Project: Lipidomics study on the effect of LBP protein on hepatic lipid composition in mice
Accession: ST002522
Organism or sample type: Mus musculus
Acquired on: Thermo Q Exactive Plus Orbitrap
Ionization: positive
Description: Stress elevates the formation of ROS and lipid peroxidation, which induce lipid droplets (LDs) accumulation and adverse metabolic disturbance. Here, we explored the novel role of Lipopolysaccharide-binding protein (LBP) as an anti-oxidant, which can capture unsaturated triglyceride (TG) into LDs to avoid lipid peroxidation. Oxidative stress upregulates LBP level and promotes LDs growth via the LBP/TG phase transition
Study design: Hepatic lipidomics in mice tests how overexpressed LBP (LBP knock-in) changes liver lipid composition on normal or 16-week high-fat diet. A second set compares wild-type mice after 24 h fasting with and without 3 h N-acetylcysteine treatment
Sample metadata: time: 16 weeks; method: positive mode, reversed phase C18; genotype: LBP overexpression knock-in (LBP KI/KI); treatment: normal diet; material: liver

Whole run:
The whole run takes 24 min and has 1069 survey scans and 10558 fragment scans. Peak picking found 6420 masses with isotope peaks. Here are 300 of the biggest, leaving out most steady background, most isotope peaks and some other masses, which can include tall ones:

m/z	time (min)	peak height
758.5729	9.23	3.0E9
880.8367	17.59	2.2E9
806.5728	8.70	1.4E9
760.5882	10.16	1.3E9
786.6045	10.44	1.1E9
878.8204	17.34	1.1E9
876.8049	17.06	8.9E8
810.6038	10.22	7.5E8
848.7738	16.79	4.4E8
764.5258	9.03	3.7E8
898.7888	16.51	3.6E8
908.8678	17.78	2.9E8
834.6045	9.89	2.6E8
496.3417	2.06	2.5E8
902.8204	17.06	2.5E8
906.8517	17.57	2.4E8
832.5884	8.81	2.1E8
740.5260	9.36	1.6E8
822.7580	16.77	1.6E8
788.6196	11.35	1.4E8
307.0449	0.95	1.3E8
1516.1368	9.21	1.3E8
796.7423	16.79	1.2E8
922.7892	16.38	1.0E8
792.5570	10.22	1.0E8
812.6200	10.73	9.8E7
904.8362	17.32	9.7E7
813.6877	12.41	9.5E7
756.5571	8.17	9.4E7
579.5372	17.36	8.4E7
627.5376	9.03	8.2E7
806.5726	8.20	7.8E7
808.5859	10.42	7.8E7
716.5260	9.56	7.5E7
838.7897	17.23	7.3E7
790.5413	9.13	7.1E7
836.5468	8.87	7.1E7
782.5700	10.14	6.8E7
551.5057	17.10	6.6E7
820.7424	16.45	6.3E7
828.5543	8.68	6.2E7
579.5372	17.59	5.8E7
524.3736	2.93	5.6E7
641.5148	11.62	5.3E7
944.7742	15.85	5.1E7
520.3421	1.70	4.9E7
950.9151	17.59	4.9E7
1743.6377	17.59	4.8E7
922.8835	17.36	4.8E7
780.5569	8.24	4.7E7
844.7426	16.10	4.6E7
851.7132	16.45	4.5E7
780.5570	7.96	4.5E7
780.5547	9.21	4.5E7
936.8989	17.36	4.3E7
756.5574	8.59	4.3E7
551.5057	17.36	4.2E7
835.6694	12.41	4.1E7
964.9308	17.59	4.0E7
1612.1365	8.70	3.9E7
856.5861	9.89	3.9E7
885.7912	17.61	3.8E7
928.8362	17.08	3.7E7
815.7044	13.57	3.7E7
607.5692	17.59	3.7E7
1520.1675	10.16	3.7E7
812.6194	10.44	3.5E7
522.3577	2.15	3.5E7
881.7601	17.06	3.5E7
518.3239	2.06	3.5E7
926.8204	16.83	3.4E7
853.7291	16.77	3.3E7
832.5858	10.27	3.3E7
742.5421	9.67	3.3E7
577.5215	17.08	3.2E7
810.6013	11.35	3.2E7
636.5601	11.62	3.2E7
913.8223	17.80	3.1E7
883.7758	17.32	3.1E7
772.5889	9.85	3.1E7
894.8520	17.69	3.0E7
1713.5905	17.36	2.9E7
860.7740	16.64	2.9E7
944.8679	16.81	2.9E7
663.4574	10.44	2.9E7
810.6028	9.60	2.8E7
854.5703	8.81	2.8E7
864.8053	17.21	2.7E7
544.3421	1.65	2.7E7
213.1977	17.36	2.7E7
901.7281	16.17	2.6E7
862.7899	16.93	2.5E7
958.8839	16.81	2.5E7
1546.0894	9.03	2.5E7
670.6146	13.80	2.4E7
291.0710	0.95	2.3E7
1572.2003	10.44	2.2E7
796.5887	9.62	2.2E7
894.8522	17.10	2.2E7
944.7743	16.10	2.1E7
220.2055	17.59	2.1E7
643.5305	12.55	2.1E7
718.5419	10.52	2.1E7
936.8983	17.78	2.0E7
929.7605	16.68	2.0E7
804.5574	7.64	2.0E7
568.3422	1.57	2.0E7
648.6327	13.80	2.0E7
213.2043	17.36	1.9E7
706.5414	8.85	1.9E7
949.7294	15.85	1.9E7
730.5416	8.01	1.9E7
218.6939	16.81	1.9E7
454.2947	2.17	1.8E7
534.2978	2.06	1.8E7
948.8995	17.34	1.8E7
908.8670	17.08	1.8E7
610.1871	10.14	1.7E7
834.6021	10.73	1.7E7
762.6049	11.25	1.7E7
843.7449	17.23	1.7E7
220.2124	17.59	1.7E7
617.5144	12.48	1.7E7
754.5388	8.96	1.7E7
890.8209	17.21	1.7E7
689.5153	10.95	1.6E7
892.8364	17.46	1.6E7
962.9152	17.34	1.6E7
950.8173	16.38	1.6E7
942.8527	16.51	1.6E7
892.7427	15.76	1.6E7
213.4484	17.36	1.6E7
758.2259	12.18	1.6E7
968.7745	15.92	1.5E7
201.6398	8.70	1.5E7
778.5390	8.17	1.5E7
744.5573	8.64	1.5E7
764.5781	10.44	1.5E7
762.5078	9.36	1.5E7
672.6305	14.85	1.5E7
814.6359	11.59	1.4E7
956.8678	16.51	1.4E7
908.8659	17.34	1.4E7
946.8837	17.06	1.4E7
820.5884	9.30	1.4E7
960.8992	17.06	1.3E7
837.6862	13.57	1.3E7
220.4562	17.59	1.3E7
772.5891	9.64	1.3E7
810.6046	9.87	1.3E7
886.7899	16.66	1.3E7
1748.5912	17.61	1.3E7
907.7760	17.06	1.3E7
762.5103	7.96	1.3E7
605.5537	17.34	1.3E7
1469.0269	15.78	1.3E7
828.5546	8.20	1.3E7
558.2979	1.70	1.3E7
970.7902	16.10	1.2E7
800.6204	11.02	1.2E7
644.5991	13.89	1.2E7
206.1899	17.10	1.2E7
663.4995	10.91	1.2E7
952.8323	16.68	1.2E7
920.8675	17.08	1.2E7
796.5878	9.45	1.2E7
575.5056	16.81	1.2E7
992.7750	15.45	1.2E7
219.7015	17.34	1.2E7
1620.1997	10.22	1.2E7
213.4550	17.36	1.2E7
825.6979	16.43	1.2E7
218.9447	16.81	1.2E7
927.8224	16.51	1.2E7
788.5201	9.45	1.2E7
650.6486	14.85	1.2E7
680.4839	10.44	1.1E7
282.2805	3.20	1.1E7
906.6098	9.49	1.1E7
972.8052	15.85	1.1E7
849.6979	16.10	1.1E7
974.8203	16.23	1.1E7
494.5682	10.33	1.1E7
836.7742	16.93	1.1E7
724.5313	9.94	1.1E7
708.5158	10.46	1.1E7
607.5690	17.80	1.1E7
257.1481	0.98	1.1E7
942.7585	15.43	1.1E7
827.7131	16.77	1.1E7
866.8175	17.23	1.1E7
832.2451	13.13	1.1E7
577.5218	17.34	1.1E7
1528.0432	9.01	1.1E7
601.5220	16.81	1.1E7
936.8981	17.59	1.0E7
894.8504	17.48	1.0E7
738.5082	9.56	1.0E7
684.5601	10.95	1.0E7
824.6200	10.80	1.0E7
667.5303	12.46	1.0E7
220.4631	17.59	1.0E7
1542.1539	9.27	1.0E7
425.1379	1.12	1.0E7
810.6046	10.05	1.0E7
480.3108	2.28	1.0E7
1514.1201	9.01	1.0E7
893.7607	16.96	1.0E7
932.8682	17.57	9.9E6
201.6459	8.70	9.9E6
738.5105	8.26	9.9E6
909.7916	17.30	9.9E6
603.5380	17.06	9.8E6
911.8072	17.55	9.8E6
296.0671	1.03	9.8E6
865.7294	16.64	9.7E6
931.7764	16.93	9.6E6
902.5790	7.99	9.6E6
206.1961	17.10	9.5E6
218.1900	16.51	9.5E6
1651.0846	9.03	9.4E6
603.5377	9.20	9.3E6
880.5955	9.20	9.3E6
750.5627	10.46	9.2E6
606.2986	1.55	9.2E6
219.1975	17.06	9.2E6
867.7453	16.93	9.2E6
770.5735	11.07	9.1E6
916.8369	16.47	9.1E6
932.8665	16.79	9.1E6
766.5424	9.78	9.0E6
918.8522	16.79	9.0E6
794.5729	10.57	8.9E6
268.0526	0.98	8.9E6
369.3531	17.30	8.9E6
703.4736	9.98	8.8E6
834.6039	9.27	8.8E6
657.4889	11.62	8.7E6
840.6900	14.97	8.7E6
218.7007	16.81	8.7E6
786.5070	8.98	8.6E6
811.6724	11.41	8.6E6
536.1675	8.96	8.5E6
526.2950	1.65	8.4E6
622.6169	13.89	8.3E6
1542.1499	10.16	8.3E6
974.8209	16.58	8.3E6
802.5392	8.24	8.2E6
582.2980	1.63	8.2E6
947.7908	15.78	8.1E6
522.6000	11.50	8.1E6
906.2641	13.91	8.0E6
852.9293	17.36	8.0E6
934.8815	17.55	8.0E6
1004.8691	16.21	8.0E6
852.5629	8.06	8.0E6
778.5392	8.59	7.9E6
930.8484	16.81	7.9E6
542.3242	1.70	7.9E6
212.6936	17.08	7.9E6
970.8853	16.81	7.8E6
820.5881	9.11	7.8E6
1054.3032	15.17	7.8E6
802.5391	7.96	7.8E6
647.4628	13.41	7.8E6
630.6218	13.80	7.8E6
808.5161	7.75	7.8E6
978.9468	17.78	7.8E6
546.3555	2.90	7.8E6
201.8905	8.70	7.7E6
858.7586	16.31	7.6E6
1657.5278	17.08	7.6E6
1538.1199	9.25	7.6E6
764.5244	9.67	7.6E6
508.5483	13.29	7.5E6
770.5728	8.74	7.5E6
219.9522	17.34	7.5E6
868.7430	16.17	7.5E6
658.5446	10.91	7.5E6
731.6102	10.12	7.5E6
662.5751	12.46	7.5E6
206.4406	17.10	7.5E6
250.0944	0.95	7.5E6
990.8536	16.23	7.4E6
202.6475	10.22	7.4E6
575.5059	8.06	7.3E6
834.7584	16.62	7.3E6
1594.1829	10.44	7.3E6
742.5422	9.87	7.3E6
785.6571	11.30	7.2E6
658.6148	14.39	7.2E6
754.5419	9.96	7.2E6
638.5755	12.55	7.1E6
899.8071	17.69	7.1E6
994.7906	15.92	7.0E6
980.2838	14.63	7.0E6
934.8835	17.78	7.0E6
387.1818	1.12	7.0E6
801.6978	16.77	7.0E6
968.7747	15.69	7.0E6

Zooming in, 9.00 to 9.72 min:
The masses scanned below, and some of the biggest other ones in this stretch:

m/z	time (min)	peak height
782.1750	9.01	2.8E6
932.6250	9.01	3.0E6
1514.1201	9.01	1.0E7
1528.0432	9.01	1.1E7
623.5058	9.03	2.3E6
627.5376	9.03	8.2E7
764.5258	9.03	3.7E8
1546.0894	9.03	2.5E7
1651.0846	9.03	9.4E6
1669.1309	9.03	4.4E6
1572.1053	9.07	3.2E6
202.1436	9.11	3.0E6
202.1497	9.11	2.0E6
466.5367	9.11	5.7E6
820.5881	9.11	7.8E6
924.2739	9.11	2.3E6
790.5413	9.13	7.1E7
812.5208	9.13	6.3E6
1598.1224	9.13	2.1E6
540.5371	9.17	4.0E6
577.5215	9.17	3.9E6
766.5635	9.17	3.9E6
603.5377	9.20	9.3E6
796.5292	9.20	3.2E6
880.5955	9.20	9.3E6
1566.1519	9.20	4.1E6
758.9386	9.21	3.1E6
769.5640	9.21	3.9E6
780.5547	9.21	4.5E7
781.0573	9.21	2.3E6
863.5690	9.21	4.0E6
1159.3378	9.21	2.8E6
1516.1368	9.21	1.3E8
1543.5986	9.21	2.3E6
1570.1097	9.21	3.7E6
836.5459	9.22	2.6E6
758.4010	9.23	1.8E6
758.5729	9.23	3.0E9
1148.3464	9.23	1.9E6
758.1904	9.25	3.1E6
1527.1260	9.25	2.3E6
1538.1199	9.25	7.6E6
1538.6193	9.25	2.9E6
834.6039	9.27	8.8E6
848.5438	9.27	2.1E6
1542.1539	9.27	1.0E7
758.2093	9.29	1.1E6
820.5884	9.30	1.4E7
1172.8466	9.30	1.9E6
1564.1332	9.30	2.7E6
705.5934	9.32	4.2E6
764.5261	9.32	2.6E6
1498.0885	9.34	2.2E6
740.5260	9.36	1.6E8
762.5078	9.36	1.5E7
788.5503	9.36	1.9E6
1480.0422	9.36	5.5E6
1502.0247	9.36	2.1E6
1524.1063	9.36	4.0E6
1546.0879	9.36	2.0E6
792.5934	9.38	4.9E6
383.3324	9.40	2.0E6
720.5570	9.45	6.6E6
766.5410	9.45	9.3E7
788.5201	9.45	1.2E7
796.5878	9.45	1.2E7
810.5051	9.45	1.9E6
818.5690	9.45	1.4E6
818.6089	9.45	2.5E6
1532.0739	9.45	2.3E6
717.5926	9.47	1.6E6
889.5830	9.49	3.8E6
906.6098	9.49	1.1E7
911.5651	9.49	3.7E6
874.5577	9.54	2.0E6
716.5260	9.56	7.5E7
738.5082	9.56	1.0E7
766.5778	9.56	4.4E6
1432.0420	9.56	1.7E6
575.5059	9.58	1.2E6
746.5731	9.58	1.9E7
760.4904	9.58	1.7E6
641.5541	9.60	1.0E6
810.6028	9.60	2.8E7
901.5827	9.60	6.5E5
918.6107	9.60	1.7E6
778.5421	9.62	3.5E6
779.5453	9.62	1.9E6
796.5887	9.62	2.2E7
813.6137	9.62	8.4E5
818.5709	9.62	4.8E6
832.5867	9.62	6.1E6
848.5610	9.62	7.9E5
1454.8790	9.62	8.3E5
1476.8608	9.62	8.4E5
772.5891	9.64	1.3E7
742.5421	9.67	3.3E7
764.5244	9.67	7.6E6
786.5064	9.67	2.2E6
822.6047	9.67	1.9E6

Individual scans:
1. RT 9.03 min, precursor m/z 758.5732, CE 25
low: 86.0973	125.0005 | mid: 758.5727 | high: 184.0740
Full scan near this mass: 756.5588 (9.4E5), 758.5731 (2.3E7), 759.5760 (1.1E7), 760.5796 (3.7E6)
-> Lipid PC 34:2 (C42H80NO8P, [M+H]+); chains and positions are not fixed. (p = 0.99).
Annotated peaks: m/z 758.5727 precursor | m/z 184.0740 C5H15NO4P+

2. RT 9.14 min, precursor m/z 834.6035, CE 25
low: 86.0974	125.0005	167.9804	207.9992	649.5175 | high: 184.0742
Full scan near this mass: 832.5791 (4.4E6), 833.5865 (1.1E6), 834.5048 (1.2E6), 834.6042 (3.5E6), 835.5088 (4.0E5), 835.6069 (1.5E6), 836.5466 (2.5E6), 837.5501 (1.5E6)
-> Level 3: PC 40:6 | C48H84NO8P | [M+H]+.
Annotated peaks: m/z 184.0742 C5H15NO4P+ | m/z 86.0974 C5H12N+

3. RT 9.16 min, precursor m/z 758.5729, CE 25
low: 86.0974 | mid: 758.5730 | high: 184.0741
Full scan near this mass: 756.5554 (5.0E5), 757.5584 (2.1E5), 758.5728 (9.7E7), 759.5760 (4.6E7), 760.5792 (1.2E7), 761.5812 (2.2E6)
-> Lipid PC 34:2 (C42H80NO8P, [M+H]+); chains and positions are not fixed. (p = 0.99).
Annotated peaks: m/z 758.5730 precursor | m/z 184.0741 C5H15NO4P+ | m/z 86.0974 C5H12N+

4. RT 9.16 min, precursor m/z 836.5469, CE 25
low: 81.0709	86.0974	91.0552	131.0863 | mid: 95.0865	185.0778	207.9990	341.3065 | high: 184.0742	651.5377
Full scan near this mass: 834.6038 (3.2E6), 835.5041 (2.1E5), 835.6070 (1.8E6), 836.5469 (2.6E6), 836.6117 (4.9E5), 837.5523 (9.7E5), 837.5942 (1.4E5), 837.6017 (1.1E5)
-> PS 40:6, C46H78NO10P, [M+H]+; phosphatidylserine by its class-specific fragments.
Annotated peaks: m/z 131.0863 C10H11+ | m/z 95.0865 C7H11+ | m/z 91.0552 C7H7+ | m/z 81.0709 C6H9+

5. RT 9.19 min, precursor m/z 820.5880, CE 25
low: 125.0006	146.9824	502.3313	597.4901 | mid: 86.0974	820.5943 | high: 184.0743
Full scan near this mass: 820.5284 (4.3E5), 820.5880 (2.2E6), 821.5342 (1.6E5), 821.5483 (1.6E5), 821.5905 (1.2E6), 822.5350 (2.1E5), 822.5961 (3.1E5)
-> C47H83NO8P+; most likely C47H82NO8P as [M+H]+. No structure assigned. (p = 0.94). Likely class: Glycerophospholipids.
Annotated peaks: m/z 820.5943 precursor | m/z 184.0743 C5H15NO4P+ | m/z 86.0974 C5H12N+

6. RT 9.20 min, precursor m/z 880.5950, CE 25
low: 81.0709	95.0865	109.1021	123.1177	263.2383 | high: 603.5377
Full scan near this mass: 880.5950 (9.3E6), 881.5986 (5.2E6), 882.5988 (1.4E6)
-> PI 36:2, C45H83O13P, [M+NH4]+; phosphatidylinositol by its class-specific fragments.
Annotated peaks: m/z 603.5377 C39H71O4+

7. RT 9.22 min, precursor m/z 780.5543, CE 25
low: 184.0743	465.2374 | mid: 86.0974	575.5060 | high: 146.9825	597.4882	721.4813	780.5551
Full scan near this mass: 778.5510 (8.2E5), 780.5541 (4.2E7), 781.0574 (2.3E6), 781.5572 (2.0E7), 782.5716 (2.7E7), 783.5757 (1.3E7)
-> Comes out with scan 1, and together they fit one molecule, C42H80NO8P, as [M+H]+ there and [M+Na]+ here. That would make the ion C42H80NNaO8P+.
Annotated peaks: m/z 780.5551 precursor | m/z 597.4882 C37H66NaO4+ | m/z 575.5060 C35H68NaO4+ | m/z 146.9825 C2H5NaO4P+ | m/z 86.0974 C5H12N+

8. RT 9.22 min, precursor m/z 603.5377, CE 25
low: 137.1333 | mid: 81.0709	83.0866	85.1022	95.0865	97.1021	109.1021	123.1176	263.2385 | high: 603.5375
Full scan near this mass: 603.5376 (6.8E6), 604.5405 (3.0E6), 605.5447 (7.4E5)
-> Elutes with scan 6, whose fragments include this mass, so it may be a piece broken off in the ion source. From this scan alone: Composition C39H71O4+; not identified further. (p = 0.99).
Annotated peaks: m/z 603.5375 precursor | m/z 263.2385 C18H31O+ | m/z 137.1333 C10H17+ | m/z 123.1176 C9H15+ | m/z 109.1021 C8H13+ | m/z 97.1021 C7H13+ | m/z 95.0865 C7H11+ | m/z 85.1022 C6H13+ | m/z 83.0866 C6H11+ | m/z 81.0709 C6H9+

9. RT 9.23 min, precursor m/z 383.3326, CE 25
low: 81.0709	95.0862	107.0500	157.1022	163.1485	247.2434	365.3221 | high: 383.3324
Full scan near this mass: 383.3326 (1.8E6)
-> Composition C27H43O+; not identified further. (p = 1.00).
Annotated peaks: m/z 383.3324 precursor | m/z 365.3221 C27H41+ loss of H2O | m/z 247.2434 C18H31+ | m/z 163.1485 C12H19+ | m/z 157.1022 C12H13+ | m/z 107.0500 C7H7O+ | m/z 95.0862 C7H11+ | m/z 81.0709 C6H9+

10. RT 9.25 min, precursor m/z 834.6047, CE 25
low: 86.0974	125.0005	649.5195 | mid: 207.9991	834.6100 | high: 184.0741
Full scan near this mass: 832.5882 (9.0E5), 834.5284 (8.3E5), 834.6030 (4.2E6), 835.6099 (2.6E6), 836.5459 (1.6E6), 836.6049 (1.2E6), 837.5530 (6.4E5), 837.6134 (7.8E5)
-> Lipid: PC 40:6 (C48H84NO8P, [M+H]+).
Annotated peaks: m/z 834.6100 precursor | m/z 184.0741 C5H15NO4P+ | m/z 86.0974 C5H12N+

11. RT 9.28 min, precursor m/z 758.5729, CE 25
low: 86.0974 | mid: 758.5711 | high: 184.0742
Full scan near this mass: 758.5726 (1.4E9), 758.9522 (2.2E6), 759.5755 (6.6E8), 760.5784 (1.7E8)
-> Lipid PC 34:2 (C42H80NO8P, [M+H]+); chains and positions are not fixed. (p = 0.99).
Annotated peaks: m/z 758.5711 precursor | m/z 184.0742 C5H15NO4P+ | m/z 86.0974 C5H12N+

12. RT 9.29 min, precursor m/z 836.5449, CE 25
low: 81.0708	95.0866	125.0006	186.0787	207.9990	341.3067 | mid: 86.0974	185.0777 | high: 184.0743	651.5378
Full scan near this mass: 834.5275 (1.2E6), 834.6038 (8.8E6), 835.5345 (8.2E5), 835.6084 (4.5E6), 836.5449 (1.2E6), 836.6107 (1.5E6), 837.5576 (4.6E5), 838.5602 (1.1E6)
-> C46H79NO10P+; most likely C46H78NO10P as [M+H]+. No structure assigned. (p = 0.98).
Annotated peaks: m/z 184.0743 C5H15NO4P+ | m/z 86.0974 C5H12N+

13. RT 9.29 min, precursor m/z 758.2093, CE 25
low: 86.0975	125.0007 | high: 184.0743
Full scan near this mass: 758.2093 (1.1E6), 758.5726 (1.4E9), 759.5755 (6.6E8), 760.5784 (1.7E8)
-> Formula candidates: C32H41NO18P+, score 0.17; C37H37NNaO15+, score 0.12. The spectrum may be mixed.

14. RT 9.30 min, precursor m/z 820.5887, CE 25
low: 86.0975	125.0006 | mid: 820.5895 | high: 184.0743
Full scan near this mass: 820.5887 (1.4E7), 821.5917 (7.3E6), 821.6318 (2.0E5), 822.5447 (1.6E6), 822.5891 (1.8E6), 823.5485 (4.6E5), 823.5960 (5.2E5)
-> C47H83NO8P+; most likely C47H82NO8P as [M+H]+. No structure assigned. (p = 0.97). Likely class: Glycerophospholipids.
Annotated peaks: m/z 820.5895 precursor | m/z 184.0743 C5H15NO4P+ | m/z 86.0975 C5H12N+

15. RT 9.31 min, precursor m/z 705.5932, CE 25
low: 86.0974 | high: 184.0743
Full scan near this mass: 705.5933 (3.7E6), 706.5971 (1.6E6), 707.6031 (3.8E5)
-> Composition C39H82N2O6P+; not identified further. (p = 1.00).
Annotated peaks: m/z 184.0743 C5H15NO4P+

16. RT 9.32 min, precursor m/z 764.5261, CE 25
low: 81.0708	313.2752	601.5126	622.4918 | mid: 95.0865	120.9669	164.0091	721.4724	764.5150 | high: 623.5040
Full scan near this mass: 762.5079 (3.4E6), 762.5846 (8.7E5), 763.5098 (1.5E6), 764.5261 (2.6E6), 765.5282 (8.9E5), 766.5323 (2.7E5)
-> Level 3: C43H74NO8P | [M+H]+ | PE 38:6 or isomer. Sum composition; the individual chains are not resolved.
Annotated peaks: m/z 313.2752 C19H37O3+ | m/z 95.0865 C7H11+

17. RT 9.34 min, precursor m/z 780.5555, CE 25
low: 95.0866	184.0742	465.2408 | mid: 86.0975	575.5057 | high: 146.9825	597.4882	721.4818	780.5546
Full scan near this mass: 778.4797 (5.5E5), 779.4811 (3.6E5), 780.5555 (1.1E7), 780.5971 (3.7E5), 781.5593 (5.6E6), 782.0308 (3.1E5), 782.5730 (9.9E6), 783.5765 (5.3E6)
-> This mass peaks at the same time as that of scan 1, and together they fit one molecule, C42H80NO8P, as [M+H]+ there and [M+Na]+ here. That would make the ion C42H80NNaO8P+.
Annotated peaks: m/z 780.5546 precursor | m/z 721.4818 C39H71NaO8P+ loss of C3H9N | m/z 597.4882 C37H66NaO4+ | m/z 575.5057 C35H68NaO4+ | m/z 146.9825 C2H5NaO4P+ | m/z 86.0975 C5H12N+

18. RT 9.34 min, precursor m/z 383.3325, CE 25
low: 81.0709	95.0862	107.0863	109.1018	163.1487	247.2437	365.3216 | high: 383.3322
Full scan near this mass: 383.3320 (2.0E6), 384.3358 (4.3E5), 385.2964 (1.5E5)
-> Composition C27H43O+; not identified further. (p = 1.00). Likely class: Steroids and steroid derivatives.
Annotated peaks: m/z 383.3322 precursor | m/z 247.2437 C18H31+ | m/z 163.1487 C12H19+ | m/z 109.1018 C8H13+ | m/z 107.0863 C8H11+ | m/z 95.0862 C7H11+ | m/z 81.0709 C6H9+

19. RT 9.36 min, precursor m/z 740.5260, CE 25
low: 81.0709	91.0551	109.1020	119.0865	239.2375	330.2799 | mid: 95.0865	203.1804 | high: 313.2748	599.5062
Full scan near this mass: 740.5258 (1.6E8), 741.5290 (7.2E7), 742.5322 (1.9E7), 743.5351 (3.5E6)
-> Fragments are those of a phosphatidylethanolamine. Mass fits PE 36:4, C41H74NO8P, as [M+H]+.
Annotated peaks: m/z 203.1804 C15H23+ | m/z 119.0865 C9H11+ | m/z 95.0865 C7H11+ | m/z 91.0551 C7H7+ | m/z 81.0709 C6H9+

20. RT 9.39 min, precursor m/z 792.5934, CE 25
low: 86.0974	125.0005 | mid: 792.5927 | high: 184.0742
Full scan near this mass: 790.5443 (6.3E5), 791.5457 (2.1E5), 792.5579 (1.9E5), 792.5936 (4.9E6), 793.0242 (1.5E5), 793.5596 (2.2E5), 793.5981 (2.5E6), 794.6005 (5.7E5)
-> ether phosphatidylcholine; PC O-38:6; C46H82NO7P; [M+H]+.
Annotated peaks: m/z 792.5927 precursor | m/z 184.0742 C5H15NO4P+ | m/z 86.0974 C5H12N+

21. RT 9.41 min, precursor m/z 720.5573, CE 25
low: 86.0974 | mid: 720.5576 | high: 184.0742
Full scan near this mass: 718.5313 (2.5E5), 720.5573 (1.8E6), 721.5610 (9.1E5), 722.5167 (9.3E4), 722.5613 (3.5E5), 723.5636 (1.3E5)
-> Composition C39H79NO8P+; not identified further. (p = 1.00).
Annotated peaks: m/z 720.5576 precursor | m/z 184.0742 C5H15NO4P+

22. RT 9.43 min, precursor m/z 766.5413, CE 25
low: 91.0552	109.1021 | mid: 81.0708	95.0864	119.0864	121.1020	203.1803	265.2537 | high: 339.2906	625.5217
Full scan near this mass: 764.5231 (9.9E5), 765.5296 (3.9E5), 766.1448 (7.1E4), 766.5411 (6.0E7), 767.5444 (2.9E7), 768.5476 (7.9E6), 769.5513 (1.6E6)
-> [M+H]+ of PE 38:5, C43H76NO8P (rule-based lipid annotation).
Annotated peaks: m/z 203.1803 C15H23+ | m/z 121.1020 C9H13+ | m/z 119.0864 C9H11+ | m/z 95.0864 C7H11+ | m/z 91.0552 C7H7+ | m/z 81.0708 C6H9+

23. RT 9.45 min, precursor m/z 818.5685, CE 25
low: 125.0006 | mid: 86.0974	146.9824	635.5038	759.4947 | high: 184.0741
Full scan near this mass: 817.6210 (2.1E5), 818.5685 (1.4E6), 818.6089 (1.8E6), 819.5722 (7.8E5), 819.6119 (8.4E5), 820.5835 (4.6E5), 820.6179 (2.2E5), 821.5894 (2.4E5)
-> Composition C45H82NNaO8P+; not identified further. (p = 0.97).
Annotated peaks: m/z 146.9824 C2H5NaO4P+ | m/z 86.0974 C5H12N+

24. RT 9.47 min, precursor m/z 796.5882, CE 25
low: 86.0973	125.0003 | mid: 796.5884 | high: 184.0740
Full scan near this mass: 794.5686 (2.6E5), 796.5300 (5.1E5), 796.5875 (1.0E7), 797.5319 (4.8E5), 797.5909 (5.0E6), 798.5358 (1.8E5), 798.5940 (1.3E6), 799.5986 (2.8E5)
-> Best ion formula, uncertain: C45H83NO8P+.
Annotated peaks: m/z 796.5884 precursor | m/z 184.0740 C5H15NO4P+ | m/z 86.0973 C5H12N+

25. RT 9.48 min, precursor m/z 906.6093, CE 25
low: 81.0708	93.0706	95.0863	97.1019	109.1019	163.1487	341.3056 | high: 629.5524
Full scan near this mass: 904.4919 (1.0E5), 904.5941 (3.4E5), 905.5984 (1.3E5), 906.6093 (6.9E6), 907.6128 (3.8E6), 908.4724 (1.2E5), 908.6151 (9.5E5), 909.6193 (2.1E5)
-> Lipid: PI 38:3 (C47H85O13P, [M+NH4]+).

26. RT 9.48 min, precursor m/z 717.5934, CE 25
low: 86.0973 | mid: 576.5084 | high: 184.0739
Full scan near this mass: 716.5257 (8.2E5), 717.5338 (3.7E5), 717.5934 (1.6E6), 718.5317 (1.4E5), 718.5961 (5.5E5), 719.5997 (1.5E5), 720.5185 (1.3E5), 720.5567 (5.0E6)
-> Fragments are those of a sphingomyelin. Mass fits SM 35:1;O2, C40H81N2O6P, as [M+H]+.
Annotated peaks: m/z 184.0739 C5H15NO4P+

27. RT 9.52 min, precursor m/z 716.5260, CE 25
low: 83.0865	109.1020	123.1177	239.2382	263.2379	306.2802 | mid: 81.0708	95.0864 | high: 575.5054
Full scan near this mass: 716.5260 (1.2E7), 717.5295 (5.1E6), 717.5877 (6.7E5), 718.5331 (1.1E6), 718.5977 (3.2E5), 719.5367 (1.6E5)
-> PE 34:2, C39H74NO8P, [M+H]+; phosphatidylethanolamine by its class-specific fragments.
Annotated peaks: m/z 95.0864 C7H11+ | m/z 81.0708 C6H9+

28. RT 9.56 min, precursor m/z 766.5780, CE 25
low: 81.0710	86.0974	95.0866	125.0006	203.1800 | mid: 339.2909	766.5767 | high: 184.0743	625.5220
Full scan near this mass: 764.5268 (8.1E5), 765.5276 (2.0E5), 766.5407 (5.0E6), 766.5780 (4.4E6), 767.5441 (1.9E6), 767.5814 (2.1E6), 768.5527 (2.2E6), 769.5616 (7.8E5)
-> Composition C44H81NO7P+; not identified further. (p = 0.90).
Annotated peaks: m/z 766.5767 precursor | m/z 625.5220 C34H74O7P+ | m/z 184.0743 C5H15NO4P+ | m/z 86.0974 C5H12N+

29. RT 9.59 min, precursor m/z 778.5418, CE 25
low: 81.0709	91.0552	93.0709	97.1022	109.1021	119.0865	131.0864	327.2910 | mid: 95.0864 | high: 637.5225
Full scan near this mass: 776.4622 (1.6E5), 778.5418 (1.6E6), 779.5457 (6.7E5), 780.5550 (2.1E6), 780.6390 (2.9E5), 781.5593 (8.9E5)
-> Lipid: PE 39:6 (C44H76NO8P, [M+H]+).
Annotated peaks: m/z 327.2910 C20H39O3+ | m/z 109.1021 C8H13+ | m/z 95.0864 C7H11+ | m/z 81.0709 C6H9+

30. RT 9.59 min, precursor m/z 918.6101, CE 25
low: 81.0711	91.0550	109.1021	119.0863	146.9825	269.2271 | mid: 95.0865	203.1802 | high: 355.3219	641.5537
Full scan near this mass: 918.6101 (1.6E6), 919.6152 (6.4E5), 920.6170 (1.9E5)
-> Lipid PI 39:4 (C48H85O13P, [M+NH4]+); chains and positions are not fixed. (p = 0.95).
Annotated peaks: m/z 641.5537 C42H73O4+ | m/z 203.1802 C15H23+ | m/z 95.0865 C7H11+ | m/z 81.0711 C6H9+

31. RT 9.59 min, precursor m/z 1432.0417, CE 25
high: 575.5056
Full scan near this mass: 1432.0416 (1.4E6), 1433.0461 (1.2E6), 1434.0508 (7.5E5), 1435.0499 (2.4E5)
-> Elutes with scan 27, and the two masses fit one molecule, C39H74NO8P, as [M+H]+ there and [2M+H]+ here. That would make the ion C78H149N2O16P2+.

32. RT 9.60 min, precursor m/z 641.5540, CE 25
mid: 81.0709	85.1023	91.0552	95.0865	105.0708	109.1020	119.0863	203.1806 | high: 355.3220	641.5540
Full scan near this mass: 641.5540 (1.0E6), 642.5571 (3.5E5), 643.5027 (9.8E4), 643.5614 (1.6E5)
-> Elutes with scan 30, which has this ion among its fragments, so it may be a piece broken off in the ion source. Going by this scan only: Best ion formula, uncertain: C42H73O4+. (p = 0.80).
Annotated peaks: m/z 641.5540 precursor | m/z 203.1806 C15H23+ | m/z 119.0863 C9H11+ | m/z 109.1020 C8H13+ | m/z 105.0708 C8H9+ | m/z 95.0865 C7H11+ | m/z 91.0552 C7H7+ | m/z 85.1023 C6H13+ | m/z 81.0709 C6H9+

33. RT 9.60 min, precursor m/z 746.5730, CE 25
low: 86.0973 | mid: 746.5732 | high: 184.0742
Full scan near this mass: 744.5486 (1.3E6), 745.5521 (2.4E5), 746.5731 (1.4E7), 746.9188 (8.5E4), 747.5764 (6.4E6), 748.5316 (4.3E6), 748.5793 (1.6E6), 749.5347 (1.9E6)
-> C41H81NO8P+; most likely C41H80NO8P as [M+H]+. No structure assigned. (p = 0.93).
Annotated peaks: m/z 746.5732 precursor | m/z 184.0742 C5H15NO4P+

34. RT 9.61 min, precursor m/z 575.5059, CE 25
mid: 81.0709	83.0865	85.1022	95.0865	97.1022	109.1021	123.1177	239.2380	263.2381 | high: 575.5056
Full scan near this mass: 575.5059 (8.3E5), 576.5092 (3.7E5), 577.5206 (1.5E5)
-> Best ion formula, uncertain: C37H67O4+. The call may need more than this one scan. (p = 0.76).
Annotated peaks: m/z 575.5056 precursor | m/z 239.2380 C16H31O+ | m/z 123.1177 C9H15+ | m/z 109.1021 C8H13+ | m/z 97.1022 C7H13+ | m/z 95.0865 C7H11+ | m/z 85.1022 C6H13+ | m/z 83.0865 C6H11+ | m/z 81.0709 C6H9+

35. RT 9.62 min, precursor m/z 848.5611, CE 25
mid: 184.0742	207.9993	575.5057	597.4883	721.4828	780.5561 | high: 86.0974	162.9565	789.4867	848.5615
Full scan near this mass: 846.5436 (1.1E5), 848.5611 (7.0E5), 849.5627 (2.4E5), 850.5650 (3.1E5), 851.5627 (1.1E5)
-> Composition C46H84KNO8P+; not identified further. This ion alone may not settle the call.

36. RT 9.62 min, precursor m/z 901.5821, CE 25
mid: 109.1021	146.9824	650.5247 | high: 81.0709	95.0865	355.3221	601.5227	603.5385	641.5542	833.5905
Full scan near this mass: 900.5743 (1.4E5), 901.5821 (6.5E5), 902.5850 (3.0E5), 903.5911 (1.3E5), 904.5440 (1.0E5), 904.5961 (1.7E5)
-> Comes out with scan 30, and the two masses fit one molecule, C48H85O13P, as [M+NH4]+ there and [M+H]+ here. From this scan alone: By mass alone: 109.1021 C8H13+, 95.0865 C7H11+, 81.0709 C6H9+.

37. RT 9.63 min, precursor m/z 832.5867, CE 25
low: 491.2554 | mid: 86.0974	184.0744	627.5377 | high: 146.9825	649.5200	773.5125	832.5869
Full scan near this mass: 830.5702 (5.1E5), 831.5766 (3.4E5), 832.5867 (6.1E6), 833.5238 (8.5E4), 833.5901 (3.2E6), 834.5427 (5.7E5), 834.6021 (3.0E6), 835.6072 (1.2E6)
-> Appears at about the same time as scan 35, and together they fit one molecule, C46H84NO8P, as [M+K]+ there and [M+Na]+ here. So this ion is probably C46H84NNaO8P+.
Annotated peaks: m/z 832.5869 precursor | m/z 146.9825 C2H5NaO4P+ | m/z 86.0974 C5H12N+

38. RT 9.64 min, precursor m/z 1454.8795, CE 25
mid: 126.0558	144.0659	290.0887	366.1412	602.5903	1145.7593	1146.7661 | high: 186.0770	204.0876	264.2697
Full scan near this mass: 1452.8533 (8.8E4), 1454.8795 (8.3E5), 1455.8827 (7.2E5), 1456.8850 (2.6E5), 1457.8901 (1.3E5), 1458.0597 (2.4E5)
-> C71H128N3O27+; most likely C71H127N3O27 as [M+H]+. No structure assigned. (p = 0.77).
Annotated peaks: m/z 1145.7593 C56H109N2O21+ | m/z 290.0887 C11H16NO8+ | m/z 204.0876 C8H14NO5+ | m/z 186.0770 C8H12NO4+ | m/z 144.0659 C6H10NO3+ | m/z 126.0558 C6H8NO2+

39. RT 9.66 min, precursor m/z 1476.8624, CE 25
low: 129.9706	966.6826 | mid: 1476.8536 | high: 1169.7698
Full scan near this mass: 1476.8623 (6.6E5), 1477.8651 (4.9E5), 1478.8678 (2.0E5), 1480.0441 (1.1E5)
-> Comes out with scan 38, and together they fit one molecule, C71H127N3O27, as [M+H]+ there and [M+Na]+ here. That would make the ion C71H127N3NaO27+.

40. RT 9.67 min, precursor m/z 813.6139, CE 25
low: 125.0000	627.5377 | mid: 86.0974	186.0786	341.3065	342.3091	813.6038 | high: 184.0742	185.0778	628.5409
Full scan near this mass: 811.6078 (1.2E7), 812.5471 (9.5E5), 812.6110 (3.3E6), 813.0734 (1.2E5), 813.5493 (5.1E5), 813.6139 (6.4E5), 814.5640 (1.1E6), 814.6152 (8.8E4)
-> Best ion formula, uncertain: C45H86N2O8P+.
Annotated peaks: m/z 184.0742 C5H15NO4P+ | m/z 86.0974 C5H12N+

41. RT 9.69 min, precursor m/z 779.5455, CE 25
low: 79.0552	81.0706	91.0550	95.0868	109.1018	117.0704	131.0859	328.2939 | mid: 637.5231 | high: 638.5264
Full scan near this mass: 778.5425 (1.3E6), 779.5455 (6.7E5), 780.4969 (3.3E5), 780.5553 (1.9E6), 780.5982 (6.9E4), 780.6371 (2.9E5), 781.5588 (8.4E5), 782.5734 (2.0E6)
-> Best ion formula, uncertain: C44H77NO8P+. What was isolated is the M+1 isotope of that ion. (p = 0.83)

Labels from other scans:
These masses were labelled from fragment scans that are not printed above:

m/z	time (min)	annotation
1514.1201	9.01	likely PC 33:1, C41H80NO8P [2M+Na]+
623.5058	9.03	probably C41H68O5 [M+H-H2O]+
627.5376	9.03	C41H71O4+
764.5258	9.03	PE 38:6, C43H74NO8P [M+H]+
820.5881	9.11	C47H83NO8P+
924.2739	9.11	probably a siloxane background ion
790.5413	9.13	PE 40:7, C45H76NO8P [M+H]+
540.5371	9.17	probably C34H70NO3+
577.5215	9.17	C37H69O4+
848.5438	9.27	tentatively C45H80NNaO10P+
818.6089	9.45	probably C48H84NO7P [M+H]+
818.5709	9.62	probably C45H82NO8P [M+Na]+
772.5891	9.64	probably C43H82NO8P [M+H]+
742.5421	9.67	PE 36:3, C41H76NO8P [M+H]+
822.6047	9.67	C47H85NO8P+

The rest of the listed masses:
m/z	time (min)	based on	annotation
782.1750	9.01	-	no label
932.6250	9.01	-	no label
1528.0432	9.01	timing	probably [2M+H]+ of the molecule that gives 764.5258 (PE 38:6)
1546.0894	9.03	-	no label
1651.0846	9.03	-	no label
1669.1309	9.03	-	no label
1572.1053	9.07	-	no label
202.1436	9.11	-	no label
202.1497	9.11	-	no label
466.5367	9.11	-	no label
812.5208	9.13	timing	probably [M+Na]+ of the molecule that gives 790.5413 (PE 40:7)
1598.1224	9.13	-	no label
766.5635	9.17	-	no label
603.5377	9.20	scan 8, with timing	C39H71O4+, probably an in-source fragment of the molecule that gives 880.5955 (PI 36:2)
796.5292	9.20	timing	probably [M+K]+ of the molecule that gives 758.5729 (PC 34:2)
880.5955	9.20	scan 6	PI 36:2, C45H83O13P [M+NH4]+
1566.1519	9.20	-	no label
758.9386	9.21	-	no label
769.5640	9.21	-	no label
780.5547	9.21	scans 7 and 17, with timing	probably [M+Na]+ of the molecule that gives 758.5729 (PC 34:2)
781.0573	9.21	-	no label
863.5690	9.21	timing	probably [M+H]+ of the molecule that gives 880.5955 (PI 36:2)
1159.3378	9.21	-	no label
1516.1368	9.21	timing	probably [2M+H]+ of the molecule that gives 758.5729 (PC 34:2)
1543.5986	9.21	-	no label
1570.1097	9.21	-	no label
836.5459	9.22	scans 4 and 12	PS 40:6, C46H78NO10P [M+H]+
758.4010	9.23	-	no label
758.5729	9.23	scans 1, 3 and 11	PC 34:2, C42H80NO8P [M+H]+
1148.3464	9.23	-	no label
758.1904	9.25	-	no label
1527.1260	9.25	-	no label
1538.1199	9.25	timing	probably [2M+Na]+ of the molecule that gives 758.5729 (PC 34:2)
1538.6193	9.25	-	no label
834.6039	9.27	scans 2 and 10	PC 40:6, C48H84NO8P [M+H]+
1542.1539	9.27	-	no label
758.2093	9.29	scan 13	no label
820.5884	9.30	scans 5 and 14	probably C47H82NO8P [M+H]+
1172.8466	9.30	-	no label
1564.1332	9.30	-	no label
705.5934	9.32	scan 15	C39H82N2O6P+
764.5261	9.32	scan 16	tentatively PE 38:6 or an isomer, C43H74NO8P [M+H]+
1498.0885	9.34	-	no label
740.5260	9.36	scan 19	PE 36:4, C41H74NO8P [M+H]+
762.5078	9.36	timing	probably [M+Na]+ of the molecule that gives 740.5260 (PE 36:4)
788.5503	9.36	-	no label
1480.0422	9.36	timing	probably [2M+H]+ of the molecule that gives 740.5260 (PE 36:4)
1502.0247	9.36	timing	probably [2M+Na]+ of the molecule that gives 740.5260 (PE 36:4)
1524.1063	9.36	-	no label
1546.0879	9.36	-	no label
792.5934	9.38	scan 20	PC O-38:6, C46H82NO7P [M+H]+
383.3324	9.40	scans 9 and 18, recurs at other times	C27H43O+ (perhaps background, or a peak's tail)
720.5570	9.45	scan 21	C39H79NO8P+
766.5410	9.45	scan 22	PE 38:5, C43H76NO8P [M+H]+
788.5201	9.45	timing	probably [M+Na]+ of the molecule that gives 766.5410 (PE 38:5)
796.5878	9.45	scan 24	tentatively C45H83NO8P+
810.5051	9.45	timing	probably [M+2Na-H]+ of the molecule that gives 766.5410 (PE 38:5)
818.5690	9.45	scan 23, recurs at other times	C45H82NNaO8P+ (perhaps background, or a peak's tail)
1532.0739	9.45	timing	probably [2M+H]+ of the molecule that gives 766.5410 (PE 38:5)
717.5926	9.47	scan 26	SM 35:1;O2, C40H81N2O6P [M+H]+
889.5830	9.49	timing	probably [M+H]+ of the molecule that gives 906.6098 (PI 38:3)
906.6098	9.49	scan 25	PI 38:3, C47H85O13P [M+NH4]+
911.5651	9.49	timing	probably [M+Na]+ of the molecule that gives 906.6098 (PI 38:3)
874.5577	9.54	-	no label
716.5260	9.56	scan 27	PE 34:2, C39H74NO8P [M+H]+
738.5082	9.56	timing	probably [M+Na]+ of the molecule that gives 716.5260 (PE 34:2)
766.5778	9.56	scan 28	C44H81NO7P+
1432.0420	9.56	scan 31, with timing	probably [2M+H]+ of the molecule that gives 716.5260 (PE 34:2)
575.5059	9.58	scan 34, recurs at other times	tentatively C37H67O4+ (perhaps background, or a peak's tail)
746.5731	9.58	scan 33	probably C41H80NO8P [M+H]+
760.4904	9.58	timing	probably [M+2Na-H]+ of the molecule that gives 716.5260 (PE 34:2)
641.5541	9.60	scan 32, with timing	C42H73O4+, probably an in-source fragment of the molecule that gives 918.6107 (PI 39:4)
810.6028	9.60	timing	probably [M+H]+ of the molecule that gives 832.5867 (C46H84NO8P)
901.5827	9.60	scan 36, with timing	probably [M+H]+ of the molecule that gives 918.6107 (PI 39:4)
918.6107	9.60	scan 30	PI 39:4, C48H85O13P [M+NH4]+
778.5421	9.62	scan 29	PE 39:6, C44H76NO8P [M+H]+
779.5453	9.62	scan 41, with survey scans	probably an isotope peak of 778.5421
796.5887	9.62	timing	probably [M+H]+ of the molecule that gives 818.5709 (C45H82NO8P)
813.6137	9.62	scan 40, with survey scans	probably an isotope peak of 810.6028, and not the ion that its scan alone suggests
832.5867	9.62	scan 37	probably C46H84NO8P [M+Na]+
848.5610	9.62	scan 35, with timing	probably [M+K]+ of the molecule that gives 832.5867 (C46H84NO8P)
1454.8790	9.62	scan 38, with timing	probably [M+H]+ of the molecule that gives 1476.8608 (C71H127N3O27)
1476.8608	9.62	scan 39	probably C71H127N3O27 [M+Na]+
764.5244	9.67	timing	probably [M+Na]+ of the molecule that gives 742.5421 (PE 36:3)
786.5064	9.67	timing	probably [M+2Na-H]+ of the molecule that gives 742.5421 (PE 36:3)

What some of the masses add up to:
- At 9.03 min, 2 masses probably come from one molecule, PE 38:6 (C43H74NO8P): 764.5258 [M+H]+ and 1528.0432 [2M+H]+.
- At 9.13 min, 2 masses probably come from one molecule, PE 40:7 (C45H76NO8P): 790.5413 [M+H]+ and 812.5208 [M+Na]+.
- At 9.20 min, 3 masses probably come from one molecule, PI 36:2 (C45H83O13P): 880.5955 [M+NH4]+, 863.5690 [M+H]+ and 603.5377 fragment.
- At 9.23 min, 5 masses probably come from one molecule, PC 34:2 (C42H80NO8P): 758.5729 [M+H]+, 780.5547 [M+Na]+, 796.5292 [M+K]+, 1516.1368 [2M+H]+ and 1538.1199 [2M+Na]+.
- At 9.36 min, 4 masses probably come from one molecule, PE 36:4 (C41H74NO8P): 740.5260 [M+H]+, 762.5078 [M+Na]+, 1480.0422 [2M+H]+ and 1502.0247 [2M+Na]+.
- At 9.45 min, 4 masses probably come from one molecule, PE 38:5 (C43H76NO8P): 766.5410 [M+H]+, 788.5201 [M+Na]+, 810.5051 [M+2Na-H]+ and 1532.0739 [2M+H]+.
- At 9.49 min, 3 masses probably come from one molecule, PI 38:3 (C47H85O13P): 906.6098 [M+NH4]+, 889.5830 [M+H]+ and 911.5651 [M+Na]+.
- At 9.56 min, 4 masses probably come from one molecule, PE 34:2 (C39H74NO8P): 716.5260 [M+H]+, 738.5082 [M+Na]+, 760.4904 [M+2Na-H]+ and 1432.0420 [2M+H]+.
- At 9.60 min, 3 masses probably come from one molecule, PI 39:4 (C48H85O13P): 918.6107 [M+NH4]+, 901.5827 [M+H]+ and 641.5541 fragment.
- At 9.62 min, 3 masses probably come from one molecule, C46H84NO8P: 832.5867 [M+Na]+, 810.6028 [M+H]+ and 848.5610 [M+K]+.
- At 9.62 min, 2 masses probably come from one molecule, C71H127N3O27: 1476.8608 [M+Na]+ and 1454.8790 [M+H]+.
- At 9.62 min, 2 masses probably come from one molecule, C45H82NO8P: 818.5709 [M+Na]+ and 796.5887 [M+H]+.
- At 9.67 min, 3 masses probably come from one molecule, PE 36:3 (C41H76NO8P): 742.5421 [M+H]+, 764.5244 [M+Na]+ and 786.5064 [M+2Na-H]+.